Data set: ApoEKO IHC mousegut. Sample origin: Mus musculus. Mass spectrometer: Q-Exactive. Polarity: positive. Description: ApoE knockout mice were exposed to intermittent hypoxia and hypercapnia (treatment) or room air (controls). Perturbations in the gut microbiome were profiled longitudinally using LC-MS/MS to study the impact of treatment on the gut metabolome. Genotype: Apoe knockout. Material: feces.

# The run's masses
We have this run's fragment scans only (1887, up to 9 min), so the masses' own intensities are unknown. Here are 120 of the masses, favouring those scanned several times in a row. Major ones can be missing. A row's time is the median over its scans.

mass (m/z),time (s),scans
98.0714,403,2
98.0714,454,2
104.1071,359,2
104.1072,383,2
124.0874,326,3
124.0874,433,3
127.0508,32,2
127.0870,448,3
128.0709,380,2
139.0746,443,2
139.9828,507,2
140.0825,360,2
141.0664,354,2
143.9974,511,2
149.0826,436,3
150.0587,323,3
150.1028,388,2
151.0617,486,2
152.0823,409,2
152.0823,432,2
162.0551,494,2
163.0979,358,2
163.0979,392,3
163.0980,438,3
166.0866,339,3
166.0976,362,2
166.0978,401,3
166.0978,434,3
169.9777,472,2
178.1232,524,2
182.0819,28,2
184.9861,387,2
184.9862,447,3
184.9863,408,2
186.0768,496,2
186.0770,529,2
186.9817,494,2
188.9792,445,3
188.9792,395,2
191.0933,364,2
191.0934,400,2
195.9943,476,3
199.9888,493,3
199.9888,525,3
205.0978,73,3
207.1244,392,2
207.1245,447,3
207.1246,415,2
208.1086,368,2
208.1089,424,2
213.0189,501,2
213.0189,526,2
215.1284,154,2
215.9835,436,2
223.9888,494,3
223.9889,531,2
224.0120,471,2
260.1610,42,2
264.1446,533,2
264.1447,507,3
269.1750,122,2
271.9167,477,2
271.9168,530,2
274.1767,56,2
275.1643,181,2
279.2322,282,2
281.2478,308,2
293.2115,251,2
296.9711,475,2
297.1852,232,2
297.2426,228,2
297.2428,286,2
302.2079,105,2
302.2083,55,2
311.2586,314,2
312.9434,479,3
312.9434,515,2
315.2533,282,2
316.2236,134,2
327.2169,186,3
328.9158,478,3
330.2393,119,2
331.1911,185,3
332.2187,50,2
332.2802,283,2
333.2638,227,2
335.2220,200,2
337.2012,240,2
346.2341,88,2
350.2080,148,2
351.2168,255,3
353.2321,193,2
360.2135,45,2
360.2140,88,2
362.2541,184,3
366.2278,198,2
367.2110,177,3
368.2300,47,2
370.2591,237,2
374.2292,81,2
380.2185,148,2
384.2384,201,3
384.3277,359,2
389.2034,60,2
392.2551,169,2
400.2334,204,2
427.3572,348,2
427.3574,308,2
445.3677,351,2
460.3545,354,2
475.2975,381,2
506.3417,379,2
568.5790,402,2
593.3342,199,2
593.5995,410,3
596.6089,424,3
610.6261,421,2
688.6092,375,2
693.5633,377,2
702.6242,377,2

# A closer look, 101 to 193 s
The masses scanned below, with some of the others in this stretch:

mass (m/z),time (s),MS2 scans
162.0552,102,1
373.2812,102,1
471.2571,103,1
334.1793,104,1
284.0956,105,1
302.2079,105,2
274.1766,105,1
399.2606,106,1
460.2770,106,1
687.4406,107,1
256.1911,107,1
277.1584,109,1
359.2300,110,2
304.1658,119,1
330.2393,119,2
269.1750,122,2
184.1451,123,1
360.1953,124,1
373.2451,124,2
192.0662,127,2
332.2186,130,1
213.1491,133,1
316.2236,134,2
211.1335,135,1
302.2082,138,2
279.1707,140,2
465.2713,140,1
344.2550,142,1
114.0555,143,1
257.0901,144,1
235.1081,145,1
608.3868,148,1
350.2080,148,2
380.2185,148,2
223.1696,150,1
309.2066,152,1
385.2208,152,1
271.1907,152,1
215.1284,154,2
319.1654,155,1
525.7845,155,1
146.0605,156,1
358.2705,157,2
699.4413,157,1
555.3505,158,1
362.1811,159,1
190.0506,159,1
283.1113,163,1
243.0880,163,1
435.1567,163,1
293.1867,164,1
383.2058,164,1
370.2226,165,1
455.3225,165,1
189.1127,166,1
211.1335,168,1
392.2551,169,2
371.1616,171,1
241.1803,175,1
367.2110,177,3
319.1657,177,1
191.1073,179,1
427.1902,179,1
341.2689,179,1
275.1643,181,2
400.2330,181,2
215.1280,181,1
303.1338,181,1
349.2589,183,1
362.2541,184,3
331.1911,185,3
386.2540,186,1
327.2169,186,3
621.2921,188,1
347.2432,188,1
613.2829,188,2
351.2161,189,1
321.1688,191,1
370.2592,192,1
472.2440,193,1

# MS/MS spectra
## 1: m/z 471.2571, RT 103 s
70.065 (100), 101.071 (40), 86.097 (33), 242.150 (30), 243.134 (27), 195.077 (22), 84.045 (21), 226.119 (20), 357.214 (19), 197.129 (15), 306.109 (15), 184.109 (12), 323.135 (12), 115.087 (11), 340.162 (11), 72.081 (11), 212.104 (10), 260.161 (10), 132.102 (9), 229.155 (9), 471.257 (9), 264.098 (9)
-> Likely formula C20H34N6O7 ([M+H]+, ion C20H35N6O7+).
Possible structures for C20H34N6O7 [M+H]+ (probability):
CC(C)CC(NC(=O)C(CCC(N)=O)NC(=O)C1CCCN1C(=O)C(N)CC(N)=O)C(=O)O (in silico), p=0.09
CCC(C)C(NC(=O)C(CCC(N)=O)NC(=O)C1CCCN1C(=O)C(N)CC(N)=O)C(=O)O (in silico), p=0.04
not listed, p=0.87
Peak assignments:
70.065 C4H8N+
72.081 C4H10N+
84.045 C4H6NO+
86.097 C5H12N+
101.071 C4H9N2O+
115.087 C5H11N2O+
132.102 C6H14NO2+
184.109 C8H14N3O2+
195.077 C9H11N2O3+
197.129 C10H17N2O2+
212.104 C9H14N3O3+
226.119 C10H16N3O3+
229.155 C11H21N2O3+
242.150 C11H20N3O3+
243.134 C11H19N2O4+
260.161 C11H22N3O4+
264.098 C12H14N3O4+
323.135 C14H19N4O5+
340.162 C14H22N5O5+
357.214 C16H29N4O5+
471.257 C20H35N6O7+ (precursor)

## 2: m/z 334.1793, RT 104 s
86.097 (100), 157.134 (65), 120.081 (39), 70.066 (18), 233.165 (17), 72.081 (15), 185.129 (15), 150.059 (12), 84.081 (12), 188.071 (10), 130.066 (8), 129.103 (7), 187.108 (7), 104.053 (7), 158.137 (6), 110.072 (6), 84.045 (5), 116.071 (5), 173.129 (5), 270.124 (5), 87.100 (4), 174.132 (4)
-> Likely formula C14H27N3O4S ([M+H]+, ion C14H28N3O4S+).
Peak assignments:
70.066 C4H8N+
72.081 C4H10N+
84.045 C4H6NO+
84.081 C5H10N+
86.097 C5H12N+
104.053 C4H10NS+
110.072 C5H8N3+
116.071 C5H10NO2+
120.081 C8H10N+
129.103 C6H13N2O+
130.066 C9H8N+
150.059 C5H12NO2S+
157.134 C8H17N2O+
173.129 C8H17N2O2+
174.132 C9H20NS+
185.129 C9H17N2O2+
187.108 C8H15N2O3+
233.165 C14H21N2O+

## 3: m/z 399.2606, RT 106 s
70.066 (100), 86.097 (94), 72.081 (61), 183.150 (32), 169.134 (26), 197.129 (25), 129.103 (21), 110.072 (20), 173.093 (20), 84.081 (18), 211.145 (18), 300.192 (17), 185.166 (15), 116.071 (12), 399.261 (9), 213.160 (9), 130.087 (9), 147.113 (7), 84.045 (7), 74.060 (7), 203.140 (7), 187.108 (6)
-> Likely formula C19H34N4O5 ([M+H]+, ion C19H35N4O5+). Likely class: Polypeptides.
Peak assignments:
70.066 C4H8N+
72.081 C4H10N+
74.060 C3H8NO+
84.045 C4H6NO+
84.081 C5H10N+
86.097 C5H12N+
110.072 C5H8N3+
116.071 C5H10NO2+
129.103 C6H13N2O+
130.087 C6H12NO2+
147.113 C6H15N2O2+
169.134 C9H17N2O+
173.093 C7H13N2O3+
183.150 C10H19N2O+
185.166 C10H21N2O+
187.108 C8H15N2O3+
197.129 C10H17N2O2+
203.140 C9H19N2O3+
211.145 C11H19N2O2+
213.160 C11H21N2O2+
300.192 C14H26N3O4+ (C5H9NO lost)
399.261 C19H35N4O5+ (precursor)

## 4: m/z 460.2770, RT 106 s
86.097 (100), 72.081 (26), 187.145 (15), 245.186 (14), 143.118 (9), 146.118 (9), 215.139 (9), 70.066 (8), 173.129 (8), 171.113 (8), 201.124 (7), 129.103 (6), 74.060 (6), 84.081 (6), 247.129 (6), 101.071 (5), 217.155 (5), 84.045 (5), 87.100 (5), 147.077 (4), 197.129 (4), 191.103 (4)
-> Ion formula C20H38N5O7+; adduct and structure open.
Peak assignments:
70.066 C4H8N+
72.081 C4H10N+
74.060 C3H8NO+
84.045 C4H6NO+
84.081 C5H10N+
86.097 C5H12N+
101.071 C4H9N2O+
129.103 C6H13N2O+
143.118 C7H15N2O+
146.118 C7H16NO2+
147.077 C5H11N2O3+
171.113 C8H15N2O2+
173.129 C8H17N2O2+
187.145 C9H19N2O2+
197.129 C10H17N2O2+
201.124 C9H17N2O3+
215.139 C10H19N2O3+
217.155 C10H21N2O3+
245.186 C12H25N2O3+
247.129 C10H19N2O5+

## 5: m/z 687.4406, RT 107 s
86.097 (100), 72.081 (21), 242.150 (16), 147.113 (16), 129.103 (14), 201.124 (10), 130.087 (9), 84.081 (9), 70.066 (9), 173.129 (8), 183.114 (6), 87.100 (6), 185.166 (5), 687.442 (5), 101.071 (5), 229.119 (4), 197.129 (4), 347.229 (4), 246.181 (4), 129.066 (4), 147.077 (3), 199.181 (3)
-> Likely formula C31H58N8O9 ([M+H]+, ion C31H59N8O9+). Likely class: Carboxylic acids and derivatives.
Possible structures for C31H58N8O9 [M+H]+ (probability):
CCC(C)C(N)C(=O)NC(CCC(N)=O)C(=O)NC(C(=O)NC(C(=O)NC(C(=O)NC(CCCCN)C(=O)O)C(C)C)C(C)O)C(C)C (in silico), p=0.10
not listed, p=0.90
Peak assignments:
70.066 C4H8N+
72.081 C4H10N+
84.081 C5H10N+
86.097 C5H12N+
101.071 C4H9N2O+
129.103 C6H13N2O+
130.087 C6H12NO2+
147.113 C6H15N2O2+
173.129 C8H17N2O2+
183.114 C9H15N2O2+
185.166 C10H21N2O+
197.129 C10H17N2O2+
201.124 C9H17N2O3+
229.119 C10H17N2O4+
242.150 C11H20N3O3+
347.229 C15H31N4O5+
687.442 C31H59N8O9+ (precursor)

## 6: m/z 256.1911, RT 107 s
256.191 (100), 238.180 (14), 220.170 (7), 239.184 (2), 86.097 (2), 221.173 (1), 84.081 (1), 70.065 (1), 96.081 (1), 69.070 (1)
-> Likely formula C14H25NO3 ([M+H]+, ion C14H26NO3+).
Peak assignments:
69.070 C5H9+
70.065 C4H8N+
84.081 C5H10N+
86.097 C5H12N+
96.081 C6H10N+
220.170 C14H22NO+ (2 H2O lost)
238.180 C14H24NO2+ (H2O lost)
256.191 C14H26NO3+ (precursor)

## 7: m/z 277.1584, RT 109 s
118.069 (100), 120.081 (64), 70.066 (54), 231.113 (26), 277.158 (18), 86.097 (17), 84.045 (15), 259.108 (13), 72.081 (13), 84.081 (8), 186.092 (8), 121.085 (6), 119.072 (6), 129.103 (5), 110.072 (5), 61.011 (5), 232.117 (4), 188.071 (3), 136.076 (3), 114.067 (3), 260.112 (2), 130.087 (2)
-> Likely formula C12H24N2O3S ([M+H]+, ion C12H25N2O3S+). Likely class: Carboxylic acids and derivatives.
Possible structures for C12H24N2O3S [M+H]+ (probability):
CCC(C)C(NC(=O)C(CCSC)NC)C(=O)O (in silico), p=0.15
CNC(CCSC)C(=O)NC(CC(C)C)C(=O)O (in silico), p=0.04
not listed, p=0.81
Peak assignments:
61.011 C2H5S+
70.066 C4H8N+
72.081 C4H10N+
84.045 C4H6NO+
84.081 C5H10N+
86.097 C5H12N+
118.069 C5H12NS+
120.081 C8H10N+
129.103 C6H13N2O+
277.158 C12H25N2O3S+ (precursor)

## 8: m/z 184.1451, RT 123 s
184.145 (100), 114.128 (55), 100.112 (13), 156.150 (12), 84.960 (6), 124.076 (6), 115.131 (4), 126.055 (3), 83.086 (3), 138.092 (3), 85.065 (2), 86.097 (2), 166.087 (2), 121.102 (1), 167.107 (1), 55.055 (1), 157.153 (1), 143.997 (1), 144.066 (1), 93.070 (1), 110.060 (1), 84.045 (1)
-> Likely formula C9H17N3O ([M+H]+, ion C9H18N3O+). Likely class: Carboxylic acids and derivatives.
Possible structures for C9H17N3O [M+H]+ (probability):
CCCCCC1C(=O)N=C(N)N1C (in silico), p=0.16
not listed, p=0.84
Peak assignments:
83.086 C6H11+
100.112 C6H14N+ (C3H4N2O lost)
114.128 C7H16N+ (C2H2N2O lost)
124.076 C7H10NO+ (C2H8N2 lost)
138.092 C8H12NO+ (CH6N2 lost)
156.150 C8H18N3+ (CO lost)
184.145 C9H18N3O+ (precursor)

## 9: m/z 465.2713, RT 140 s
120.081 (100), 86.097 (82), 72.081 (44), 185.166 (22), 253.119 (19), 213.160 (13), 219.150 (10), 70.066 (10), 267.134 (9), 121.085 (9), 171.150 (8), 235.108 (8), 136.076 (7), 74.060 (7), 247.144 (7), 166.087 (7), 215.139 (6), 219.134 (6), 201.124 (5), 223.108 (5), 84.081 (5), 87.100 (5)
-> Likely formula C21H38N4O6 ([M+Na]+, ion C21H38N4NaO6+). This ion alone may not settle the call.
Peak assignments:
70.066 C4H8N+
72.081 C4H10N+
74.060 C3H8NO+
84.081 C5H10N+
86.097 C5H12N+
120.081 C8H10N+
136.076 C8H10NO+
166.087 C9H12NO2+
171.150 C9H19N2O+
185.166 C10H21N2O+
201.124 C9H17N2O3+
213.160 C11H21N2O2+
215.139 C10H19N2O3+
219.134 C9H19N2O4+
219.150 C13H19N2O+
223.108 C11H15N2O3+
235.108 C12H15N2O3+
247.144 C14H19N2O2+
253.119 C12H17N2O4+
267.134 C13H19N2O4+

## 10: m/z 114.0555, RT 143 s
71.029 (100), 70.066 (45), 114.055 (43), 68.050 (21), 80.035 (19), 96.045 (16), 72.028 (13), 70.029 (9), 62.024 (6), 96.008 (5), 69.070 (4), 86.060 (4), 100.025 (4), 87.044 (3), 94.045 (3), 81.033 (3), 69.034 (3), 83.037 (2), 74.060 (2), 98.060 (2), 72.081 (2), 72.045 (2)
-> Ion formula probably C5H8NO2+. The call may need more than this one scan.

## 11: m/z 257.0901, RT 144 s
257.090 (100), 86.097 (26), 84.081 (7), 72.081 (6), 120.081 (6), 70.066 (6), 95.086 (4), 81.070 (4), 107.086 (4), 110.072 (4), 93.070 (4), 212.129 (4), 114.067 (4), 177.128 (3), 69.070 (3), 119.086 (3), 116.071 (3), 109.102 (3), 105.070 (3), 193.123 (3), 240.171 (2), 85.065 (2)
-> Ion formula C12H14N2NaO3+; adduct and structure open. This ion alone may not settle the call.
Peak assignments:
69.070 C5H9+
70.066 C4H8N+
72.081 C4H10N+
81.070 C6H9+
84.081 C5H10N+
85.065 C5H9O+
93.070 C7H9+
95.086 C7H11+
105.070 C8H9+
107.086 C8H11+
109.102 C8H13+
116.071 C5H10NO2+
119.086 C9H11+
120.081 C8H10N+
257.090 C12H14N2NaO3+ (precursor)

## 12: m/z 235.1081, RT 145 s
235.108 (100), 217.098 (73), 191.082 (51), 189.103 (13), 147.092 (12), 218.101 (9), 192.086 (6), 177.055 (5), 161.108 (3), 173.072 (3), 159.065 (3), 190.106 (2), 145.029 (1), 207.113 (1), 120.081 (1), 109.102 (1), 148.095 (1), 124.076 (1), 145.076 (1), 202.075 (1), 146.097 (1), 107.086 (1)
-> Tentatively 4-(2-hydroxyethyl)-6,7-dimethyl-1H-quinoxaline-2,3-dione, Cc1cc2[nH]c(=O)c(=O)n(CCO)c2cc1C (C12H14N2O3, [M+H]+).
Possible structures for C12H14N2O3 [M+H]+ (probability):
4-(2-hydroxyethyl)-6,7-dimethyl-1H-quinoxaline-2,3-dione, Cc1cc2[nH]c(=O)c(=O)n(CCO)c2cc1C, p=0.56
not listed, p=0.44
Peak assignments:
147.092 C9H11N2+ (C3H4O3 lost)
161.108 C10H13N2+ (C2H2O3 lost)
177.055 C10H9O3+ (C2H6N2 lost)
189.103 C11H13N2O+ (CH2O2 lost)
191.082 C10H11N2O2+ (C2H4O lost)
217.098 C12H13N2O2+ (H2O lost)
235.108 C12H15N2O3+ (precursor)

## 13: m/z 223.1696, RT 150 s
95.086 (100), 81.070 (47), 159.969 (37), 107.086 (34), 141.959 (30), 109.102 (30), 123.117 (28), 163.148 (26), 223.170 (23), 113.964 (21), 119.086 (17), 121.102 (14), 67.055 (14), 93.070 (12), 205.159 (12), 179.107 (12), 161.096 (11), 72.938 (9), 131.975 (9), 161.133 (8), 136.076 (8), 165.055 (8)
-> Likely formula C14H22O2 ([M+H]+, ion C14H23O2+).
Peak assignments:
67.055 C5H7+
81.070 C6H9+
93.070 C7H9+
95.086 C7H11+
107.086 C8H11+
109.102 C8H13+
119.086 C9H11+
121.102 C9H13+
123.117 C9H15+
161.096 C11H13O+
161.133 C12H17+ (C2H6O2 lost)
163.148 C12H19+ (C2H4O2 lost)
179.107 C11H15O2+ (C3H8 lost)
205.159 C14H21O+ (H2O lost)
223.170 C14H23O2+ (precursor)

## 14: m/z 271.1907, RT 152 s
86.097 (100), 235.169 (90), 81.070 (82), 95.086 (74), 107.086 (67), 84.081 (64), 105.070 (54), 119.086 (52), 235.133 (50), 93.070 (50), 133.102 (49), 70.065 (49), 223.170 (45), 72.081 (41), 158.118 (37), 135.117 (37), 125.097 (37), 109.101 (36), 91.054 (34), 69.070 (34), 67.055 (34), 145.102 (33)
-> Neutral losses: 2 H2O to 235.169. By mass alone: 135.117 C10H15+, 125.097 C8H13O+, 109.101 C8H13+, 107.086 C8H11+, 95.086 C7H11+, 93.070 C7H9+, 86.097 C5H12N+, 84.081 C5H10N+, 81.070 C6H9+, 72.081 C4H10N+, 70.065 C4H8N+, 69.070 C5H9+, 67.055 C5H7+. Often a marker: 86.097 (leucine or isoleucine immonium), 84.081 (lysine or pipecolate immonium), 70.065 (proline immonium); isomers are possible.

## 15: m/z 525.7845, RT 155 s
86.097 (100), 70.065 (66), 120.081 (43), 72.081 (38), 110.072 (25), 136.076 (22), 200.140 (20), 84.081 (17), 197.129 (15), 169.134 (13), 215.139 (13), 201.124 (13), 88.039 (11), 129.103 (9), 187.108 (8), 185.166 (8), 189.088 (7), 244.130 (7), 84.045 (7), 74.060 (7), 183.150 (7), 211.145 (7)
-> By mass alone: 136.076 C8H10NO+, 129.103 C6H13N2O+, 120.081 C8H10N+, 110.072 C5H8N3+, 88.039 C3H6NO2+, 86.097 C5H12N+, 84.081 C5H10N+, 84.045 C4H6NO+, 74.060 C3H8NO+, 72.081 C4H10N+, 70.065 C4H8N+. Often a marker: 136.076 (tyrosine immonium), 120.081 (phenylalanine immonium), 110.072 (histidine immonium); isomers are possible.

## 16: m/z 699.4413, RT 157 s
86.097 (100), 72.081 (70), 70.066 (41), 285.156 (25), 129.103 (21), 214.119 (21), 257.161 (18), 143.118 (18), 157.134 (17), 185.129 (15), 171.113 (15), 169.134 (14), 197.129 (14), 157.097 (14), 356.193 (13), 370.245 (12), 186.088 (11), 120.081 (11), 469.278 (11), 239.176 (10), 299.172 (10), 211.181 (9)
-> By mass alone: 143.118 C7H15N2O+, 129.103 C6H13N2O+, 120.081 C8H10N+, 86.097 C5H12N+, 72.081 C4H10N+, 70.066 C4H8N+. Often a marker: 86.097 (leucine or isoleucine immonium), 70.066 (proline immonium); isomers are possible.

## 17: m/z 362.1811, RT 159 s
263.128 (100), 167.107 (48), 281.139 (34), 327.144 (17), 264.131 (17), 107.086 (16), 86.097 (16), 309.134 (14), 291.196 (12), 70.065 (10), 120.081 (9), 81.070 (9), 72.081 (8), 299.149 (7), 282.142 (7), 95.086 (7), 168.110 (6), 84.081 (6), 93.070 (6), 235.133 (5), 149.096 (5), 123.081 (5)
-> Likely formula C16H24O8 ([M+NH4]+, ion C16H28NO8+).
Peak assignments:
81.070 C6H9+
93.070 C7H9+
95.086 C7H11+
107.086 C8H11+
123.081 C8H11O+
149.096 C10H13O+
167.107 C10H15O2+
235.133 C14H19O3+
263.128 C15H19O4+
281.139 C15H21O5+
299.149 C15H23O6+ (CH5NO2 lost)
309.134 C16H21O6+ (2 H2O + NH3 lost)
327.144 C16H23O7+ (H2O + NH3 lost)

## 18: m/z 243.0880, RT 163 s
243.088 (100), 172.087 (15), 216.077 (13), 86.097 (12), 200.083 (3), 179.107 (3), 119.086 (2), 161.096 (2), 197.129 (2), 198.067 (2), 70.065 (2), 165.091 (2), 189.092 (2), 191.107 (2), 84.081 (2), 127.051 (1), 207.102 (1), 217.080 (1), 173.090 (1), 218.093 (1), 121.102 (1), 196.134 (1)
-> Tentatively lumichrome, Cc1cc2nc3[nH]c(=O)[nH]c(=O)c3nc2cc1C (C12H10N4O2, [M+H]+). Likely class: Pteridines and derivatives.
Possible structures for C12H10N4O2 [M+H]+ (probability):
lumichrome, Cc1cc2nc3[nH]c(=O)[nH]c(=O)c3nc2cc1C, p=0.58
1,8-dimethylbenzo[g]pteridine-2,4-dione, Cc1ccc2nc3c(=O)[nH]c(=O)n(C)c3nc2c1, p=0.04
not listed, p=0.38
Peak assignments:
119.086 C9H11+
127.051 C5H7N2O2+
172.087 C10H10N3+ (C2HNO2 lost)
198.067 C11H8N3O+ (CH3NO lost)
200.083 C11H10N3O+ (HNCO lost)
216.077 C11H10N3O2+ (HCN lost)
243.088 C12H11N4O2+ (precursor)

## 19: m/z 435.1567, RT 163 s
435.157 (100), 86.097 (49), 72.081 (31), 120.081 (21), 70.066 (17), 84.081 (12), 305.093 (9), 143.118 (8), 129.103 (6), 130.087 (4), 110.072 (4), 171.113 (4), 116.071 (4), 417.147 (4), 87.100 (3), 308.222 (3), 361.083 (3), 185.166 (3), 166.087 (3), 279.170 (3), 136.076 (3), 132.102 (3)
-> Likely formula C19H28N2O6S ([M+Na]+, ion C19H28N2NaO6S+). This ion alone may not settle the call.
Peak assignments:
70.066 C4H8N+
72.081 C4H10N+
84.081 C5H10N+
86.097 C5H12N+
116.071 C5H10NO2+
120.081 C8H10N+
129.103 C6H13N2O+
130.087 C6H12NO2+
132.102 C6H14NO2+
136.076 C8H10NO+
143.118 C7H15N2O+
166.087 C9H12NO2+
171.113 C8H15N2O2+
185.166 C10H21N2O+
279.170 C15H23N2O3+
305.093 C13H18N2NaO3S+
361.083 C15H18N2NaO5S+ (C4H10O lost)
417.147 C19H26N2NaO5S+ (H2O lost)
435.157 C19H28N2NaO6S+ (precursor)

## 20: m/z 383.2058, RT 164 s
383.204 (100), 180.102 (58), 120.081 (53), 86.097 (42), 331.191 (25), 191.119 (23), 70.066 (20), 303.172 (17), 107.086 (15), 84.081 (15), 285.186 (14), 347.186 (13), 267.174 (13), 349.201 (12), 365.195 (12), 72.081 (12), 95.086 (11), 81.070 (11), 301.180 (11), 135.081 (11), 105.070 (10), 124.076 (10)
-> Neutral losses: H2O to 365.195, 2 H2O to 347.186. By mass alone: 135.081 C9H11O+, 124.076 C7H10NO+, 120.081 C8H10N+, 107.086 C8H11+, 105.070 C8H9+, 95.086 C7H11+, 86.097 C5H12N+, 84.081 C5H10N+, 81.070 C6H9+, 72.081 C4H10N+, 70.066 C4H8N+. Often a marker: 120.081 (phenylalanine immonium), 86.097 (leucine or isoleucine immonium), 84.081 (lysine or pipecolate immonium); isomers are possible. Candidate ion formulas, none certain: C14H32N4O6P+ 0.28.

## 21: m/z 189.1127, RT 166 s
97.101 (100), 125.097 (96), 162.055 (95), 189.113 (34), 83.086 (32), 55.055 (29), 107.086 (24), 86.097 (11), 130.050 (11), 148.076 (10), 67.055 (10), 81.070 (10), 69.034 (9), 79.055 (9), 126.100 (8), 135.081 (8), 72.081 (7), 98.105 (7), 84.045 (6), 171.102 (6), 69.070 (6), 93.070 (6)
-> Neutral losses: CH2O2 + H2O to 125.097. By mass alone: 130.050 C5H8NO3+, 125.097 C8H13O+, 97.101 C7H13+, 86.097 C5H12N+, 83.086 C6H11+, 81.070 C6H9+, 72.081 C4H10N+, 69.070 C5H9+, 69.034 C4H5O+, 67.055 C5H7+, 55.055 C4H7+.

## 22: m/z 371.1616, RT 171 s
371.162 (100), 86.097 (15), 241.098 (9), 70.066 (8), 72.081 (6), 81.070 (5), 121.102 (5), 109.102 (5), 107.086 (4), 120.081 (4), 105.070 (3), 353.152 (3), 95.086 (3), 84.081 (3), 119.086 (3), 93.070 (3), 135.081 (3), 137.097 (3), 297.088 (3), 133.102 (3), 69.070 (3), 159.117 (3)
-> Neutral losses: H2O to 353.152. Candidate ion formulas, none certain: C20H23N2O5+ 0.72. Top candidate: [M+H]+ of C20H22N2O5. If C20H23N2O5+: assigned product ions: 353.152 C20H21N2O4+, 297.088 C16H13N2O4+, 241.098 C14H13N2O2+, 159.117 C12H15+, 137.097 C9H13O+, 135.081 C9H11O+, 133.102 C10H13+, 121.102 C9H13+, 120.081 C8H10N+, 119.086 C9H11+, 109.102 C8H13+, 107.086 C8H11+, 105.070 C8H9+, 95.086 C7H11+, 93.070 C7H9+, 86.097 C5H12N+, 84.081 C5H10N+, 81.070 C6H9+, 72.081 C4H10N+, 70.066 C4H8N+, 69.070 C5H9+.

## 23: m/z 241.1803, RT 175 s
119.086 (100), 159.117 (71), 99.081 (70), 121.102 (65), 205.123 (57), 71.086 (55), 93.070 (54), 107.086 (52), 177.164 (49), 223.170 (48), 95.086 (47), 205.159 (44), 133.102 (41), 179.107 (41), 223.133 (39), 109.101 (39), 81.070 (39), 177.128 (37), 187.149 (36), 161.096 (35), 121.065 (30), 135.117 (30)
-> Neutral losses: H2O to 223.170, 2 H2O to 205.159, 3 H2O to 187.149, CH2O2 + H2O to 177.164. By mass alone: 135.117 C10H15+, 121.102 C9H13+, 109.101 C8H13+, 107.086 C8H11+, 95.086 C7H11+, 93.070 C7H9+, 81.070 C6H9+, 71.086 C5H11+.

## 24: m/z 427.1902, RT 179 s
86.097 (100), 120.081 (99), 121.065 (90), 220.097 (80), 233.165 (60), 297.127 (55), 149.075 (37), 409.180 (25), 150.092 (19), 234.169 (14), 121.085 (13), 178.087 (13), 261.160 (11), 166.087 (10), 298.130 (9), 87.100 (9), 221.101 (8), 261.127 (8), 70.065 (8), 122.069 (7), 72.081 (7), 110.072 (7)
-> Likely formula C20H30N2O6S ([M+H]+, ion C20H31N2O6S+). A better scan would help confirm this.
Peak assignments:
70.065 C4H8N+
72.081 C4H10N+
86.097 C5H12N+
120.081 C8H10N+
121.065 C8H9O+
149.075 C5H13N2OS+
150.092 C9H12NO+
166.087 C9H12NO2+
178.087 C10H12NO2+
220.097 C12H14NO3+
233.165 C14H21N2O+
261.160 C15H21N2O2+
297.127 C14H21N2O3S+
409.180 C20H29N2O5S+ (H2O lost)

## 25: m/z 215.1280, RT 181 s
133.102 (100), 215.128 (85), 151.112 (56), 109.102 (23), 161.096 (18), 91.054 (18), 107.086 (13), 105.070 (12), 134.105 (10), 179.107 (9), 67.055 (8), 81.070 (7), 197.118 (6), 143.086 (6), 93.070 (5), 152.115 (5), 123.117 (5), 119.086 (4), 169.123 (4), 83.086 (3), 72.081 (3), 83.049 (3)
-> A weak lead: FA 11:2;O2, C11H18O4, [M+H]+.
Peak assignments:
67.055 C5H7+
81.070 C6H9+
91.054 C7H7+
93.070 C7H9+
105.070 C8H9+
107.086 C8H11+
109.102 C8H13+
123.117 C9H15+ (C2H4O4 lost)
133.102 C10H13+
143.086 C11H11+
151.112 C10H15O+ (CH2O2 + H2O lost)
161.096 C11H13O+ (3 H2O lost)
179.107 C11H15O2+ (2 H2O lost)
197.118 C11H17O3+ (H2O lost)
215.128 C11H19O4+ (precursor)

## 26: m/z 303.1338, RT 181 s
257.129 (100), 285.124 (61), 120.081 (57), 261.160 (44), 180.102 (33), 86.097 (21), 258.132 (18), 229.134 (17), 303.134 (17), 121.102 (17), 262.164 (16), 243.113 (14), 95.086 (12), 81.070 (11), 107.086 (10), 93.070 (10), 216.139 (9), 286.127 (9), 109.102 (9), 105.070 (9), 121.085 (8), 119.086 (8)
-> Ion formula probably C16H19N2O4+. A better scan would help confirm this.
Peak assignments:
81.070 C6H9+
86.097 C5H12N+
93.070 C7H9+
95.086 C7H11+
105.070 C8H9+
107.086 C8H11+
109.102 C8H13+
119.086 C9H11+
120.081 C8H10N+
121.102 C9H13+
180.102 C10H14NO2+
216.139 C14H18NO+ (C2HNO3 lost)
229.134 C14H17N2O+ (C2H2O3 lost)
243.113 C14H15N2O2+ (C2H4O2 lost)
257.129 C15H17N2O2+ (CH2O2 lost)
285.124 C16H17N2O3+ (H2O lost)
303.134 C16H19N2O4+ (precursor)

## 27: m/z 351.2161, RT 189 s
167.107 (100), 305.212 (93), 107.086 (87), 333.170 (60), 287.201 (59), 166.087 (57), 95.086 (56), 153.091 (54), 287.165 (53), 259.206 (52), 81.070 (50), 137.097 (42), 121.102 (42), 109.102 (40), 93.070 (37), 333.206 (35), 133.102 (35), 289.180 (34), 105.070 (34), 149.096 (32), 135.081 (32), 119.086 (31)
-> Likely formula C20H30O5 ([M+H]+, ion C20H31O5+).
Peak assignments:
81.070 C6H9+
93.070 C7H9+
95.086 C7H11+
105.070 C8H9+
107.086 C8H11+
109.102 C8H13+
119.086 C9H11+
121.102 C9H13+
133.102 C10H13+
135.081 C9H11O+
137.097 C9H13O+
149.096 C10H13O+
153.091 C9H13O2+
167.107 C10H15O2+
259.206 C18H27O+ (C2H4O4 lost)
287.165 C18H23O3+
287.201 C19H27O2+ (CH2O2 + H2O lost)
289.180 C18H25O3+ (C2H6O2 lost)
305.212 C19H29O3+ (CH2O2 lost)
333.206 C20H29O4+ (H2O lost)

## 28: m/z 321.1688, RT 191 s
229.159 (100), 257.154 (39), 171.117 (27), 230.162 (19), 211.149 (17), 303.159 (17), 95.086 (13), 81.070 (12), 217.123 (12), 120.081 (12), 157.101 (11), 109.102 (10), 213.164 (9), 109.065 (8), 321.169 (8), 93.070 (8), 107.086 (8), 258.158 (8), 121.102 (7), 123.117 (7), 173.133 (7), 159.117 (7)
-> Neutral losses: H2O to 303.159, CH2O2 + H2O to 257.154. Candidate ion formulas, none certain: C18H25O5+ 0.65. Top candidate: [M+H]+ of C18H24O5. If C18H25O5+: fragments: 303.159 C18H23O4+, 257.154 C17H21O2+, 229.159 C16H21O+, 217.123 C14H17O2+, 213.164 C16H21+, 211.149 C16H19+, 173.133 C13H17+, 171.117 C13H15+, 159.117 C12H15+, 157.101 C12H13+, 123.117 C9H15+, 121.102 C9H13+, 109.102 C8H13+, 109.065 C7H9O+, 107.086 C8H11+, 95.086 C7H11+, 93.070 C7H9+, 81.070 C6H9+. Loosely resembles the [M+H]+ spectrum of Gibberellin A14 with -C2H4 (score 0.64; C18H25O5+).

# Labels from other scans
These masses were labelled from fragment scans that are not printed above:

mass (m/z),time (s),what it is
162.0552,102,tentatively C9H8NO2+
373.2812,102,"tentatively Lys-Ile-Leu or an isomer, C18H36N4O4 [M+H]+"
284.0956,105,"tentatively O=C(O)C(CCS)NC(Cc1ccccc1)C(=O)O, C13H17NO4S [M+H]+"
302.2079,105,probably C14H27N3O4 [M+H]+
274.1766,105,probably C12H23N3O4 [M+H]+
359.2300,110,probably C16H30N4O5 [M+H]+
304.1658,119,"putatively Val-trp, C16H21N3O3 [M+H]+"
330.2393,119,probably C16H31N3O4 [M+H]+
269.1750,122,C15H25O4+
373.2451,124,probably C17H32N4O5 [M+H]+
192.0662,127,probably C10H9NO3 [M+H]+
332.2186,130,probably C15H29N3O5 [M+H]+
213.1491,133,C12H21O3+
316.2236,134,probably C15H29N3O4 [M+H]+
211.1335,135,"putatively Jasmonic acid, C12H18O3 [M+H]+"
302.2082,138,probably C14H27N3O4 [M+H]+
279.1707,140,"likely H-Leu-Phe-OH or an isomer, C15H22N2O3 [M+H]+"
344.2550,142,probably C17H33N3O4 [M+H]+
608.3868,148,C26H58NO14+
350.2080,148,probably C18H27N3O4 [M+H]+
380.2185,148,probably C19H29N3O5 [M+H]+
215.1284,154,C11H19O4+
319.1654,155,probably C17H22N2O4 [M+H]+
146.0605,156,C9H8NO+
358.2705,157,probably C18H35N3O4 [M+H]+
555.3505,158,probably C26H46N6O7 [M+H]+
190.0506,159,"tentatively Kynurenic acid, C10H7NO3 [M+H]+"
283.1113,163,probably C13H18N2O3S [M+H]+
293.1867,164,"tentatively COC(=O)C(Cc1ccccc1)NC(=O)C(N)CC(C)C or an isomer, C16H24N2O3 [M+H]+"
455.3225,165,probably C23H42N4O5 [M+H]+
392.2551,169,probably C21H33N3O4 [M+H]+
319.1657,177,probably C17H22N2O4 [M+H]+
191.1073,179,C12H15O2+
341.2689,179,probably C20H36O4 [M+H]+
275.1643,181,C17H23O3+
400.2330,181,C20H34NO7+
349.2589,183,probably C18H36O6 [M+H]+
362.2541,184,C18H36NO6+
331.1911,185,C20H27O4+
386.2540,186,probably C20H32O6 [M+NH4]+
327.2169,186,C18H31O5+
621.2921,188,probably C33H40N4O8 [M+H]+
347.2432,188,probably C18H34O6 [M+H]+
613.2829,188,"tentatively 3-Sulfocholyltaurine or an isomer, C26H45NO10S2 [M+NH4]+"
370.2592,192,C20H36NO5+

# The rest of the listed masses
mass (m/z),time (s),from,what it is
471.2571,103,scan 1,probably C20H34N6O7 [M+H]+
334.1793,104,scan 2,probably C14H27N3O4S [M+H]+
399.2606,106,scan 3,probably C19H34N4O5 [M+H]+
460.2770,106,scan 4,C20H38N5O7+
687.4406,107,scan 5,probably C31H58N8O9 [M+H]+
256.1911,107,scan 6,probably C14H25NO3 [M+H]+
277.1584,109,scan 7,probably C12H24N2O3S [M+H]+
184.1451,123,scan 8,probably C9H17N3O [M+H]+
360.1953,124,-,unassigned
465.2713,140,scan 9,probably C21H38N4O6 [M+Na]+
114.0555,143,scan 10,tentatively C5H8NO2+
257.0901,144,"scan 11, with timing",probably [M+Na]+ of the molecule that gives 235.1081 (C12H14N2O3)
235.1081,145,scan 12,"tentatively 4-(2-hydroxyethyl)-6,7-dimethyl-1H-quinoxaline-2,3-dione, C12H14N2O3 [M+H]+"
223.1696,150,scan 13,probably C14H22O2 [M+H]+
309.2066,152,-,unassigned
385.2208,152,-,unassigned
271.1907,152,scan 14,unassigned
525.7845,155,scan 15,unassigned
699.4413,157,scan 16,unassigned
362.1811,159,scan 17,probably C16H24O8 [M+NH4]+
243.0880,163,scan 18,"tentatively lumichrome, C12H10N4O2 [M+H]+"
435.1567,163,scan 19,probably C19H28N2O6S [M+Na]+
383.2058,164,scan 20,unassigned
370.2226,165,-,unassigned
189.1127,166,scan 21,unassigned
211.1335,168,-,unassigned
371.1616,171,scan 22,unassigned
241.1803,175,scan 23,unassigned
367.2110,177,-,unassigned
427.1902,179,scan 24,probably C20H30N2O6S [M+H]+
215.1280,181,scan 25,"tentatively FA 11:2;O2, C11H18O4 [M+H]+"
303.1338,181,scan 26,tentatively C16H19N2O4+
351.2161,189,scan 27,probably C20H30O5 [M+H]+
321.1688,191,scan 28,unassigned
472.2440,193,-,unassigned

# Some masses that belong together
- At 145 s, 2 masses probably come from one molecule, tentatively 4-(2-hydroxyethyl)-6,7-dimethyl-1H-quinoxaline-2,3-dione (C12H14N2O3): 235.1081 [M+H]+ and 257.0901 [M+Na]+.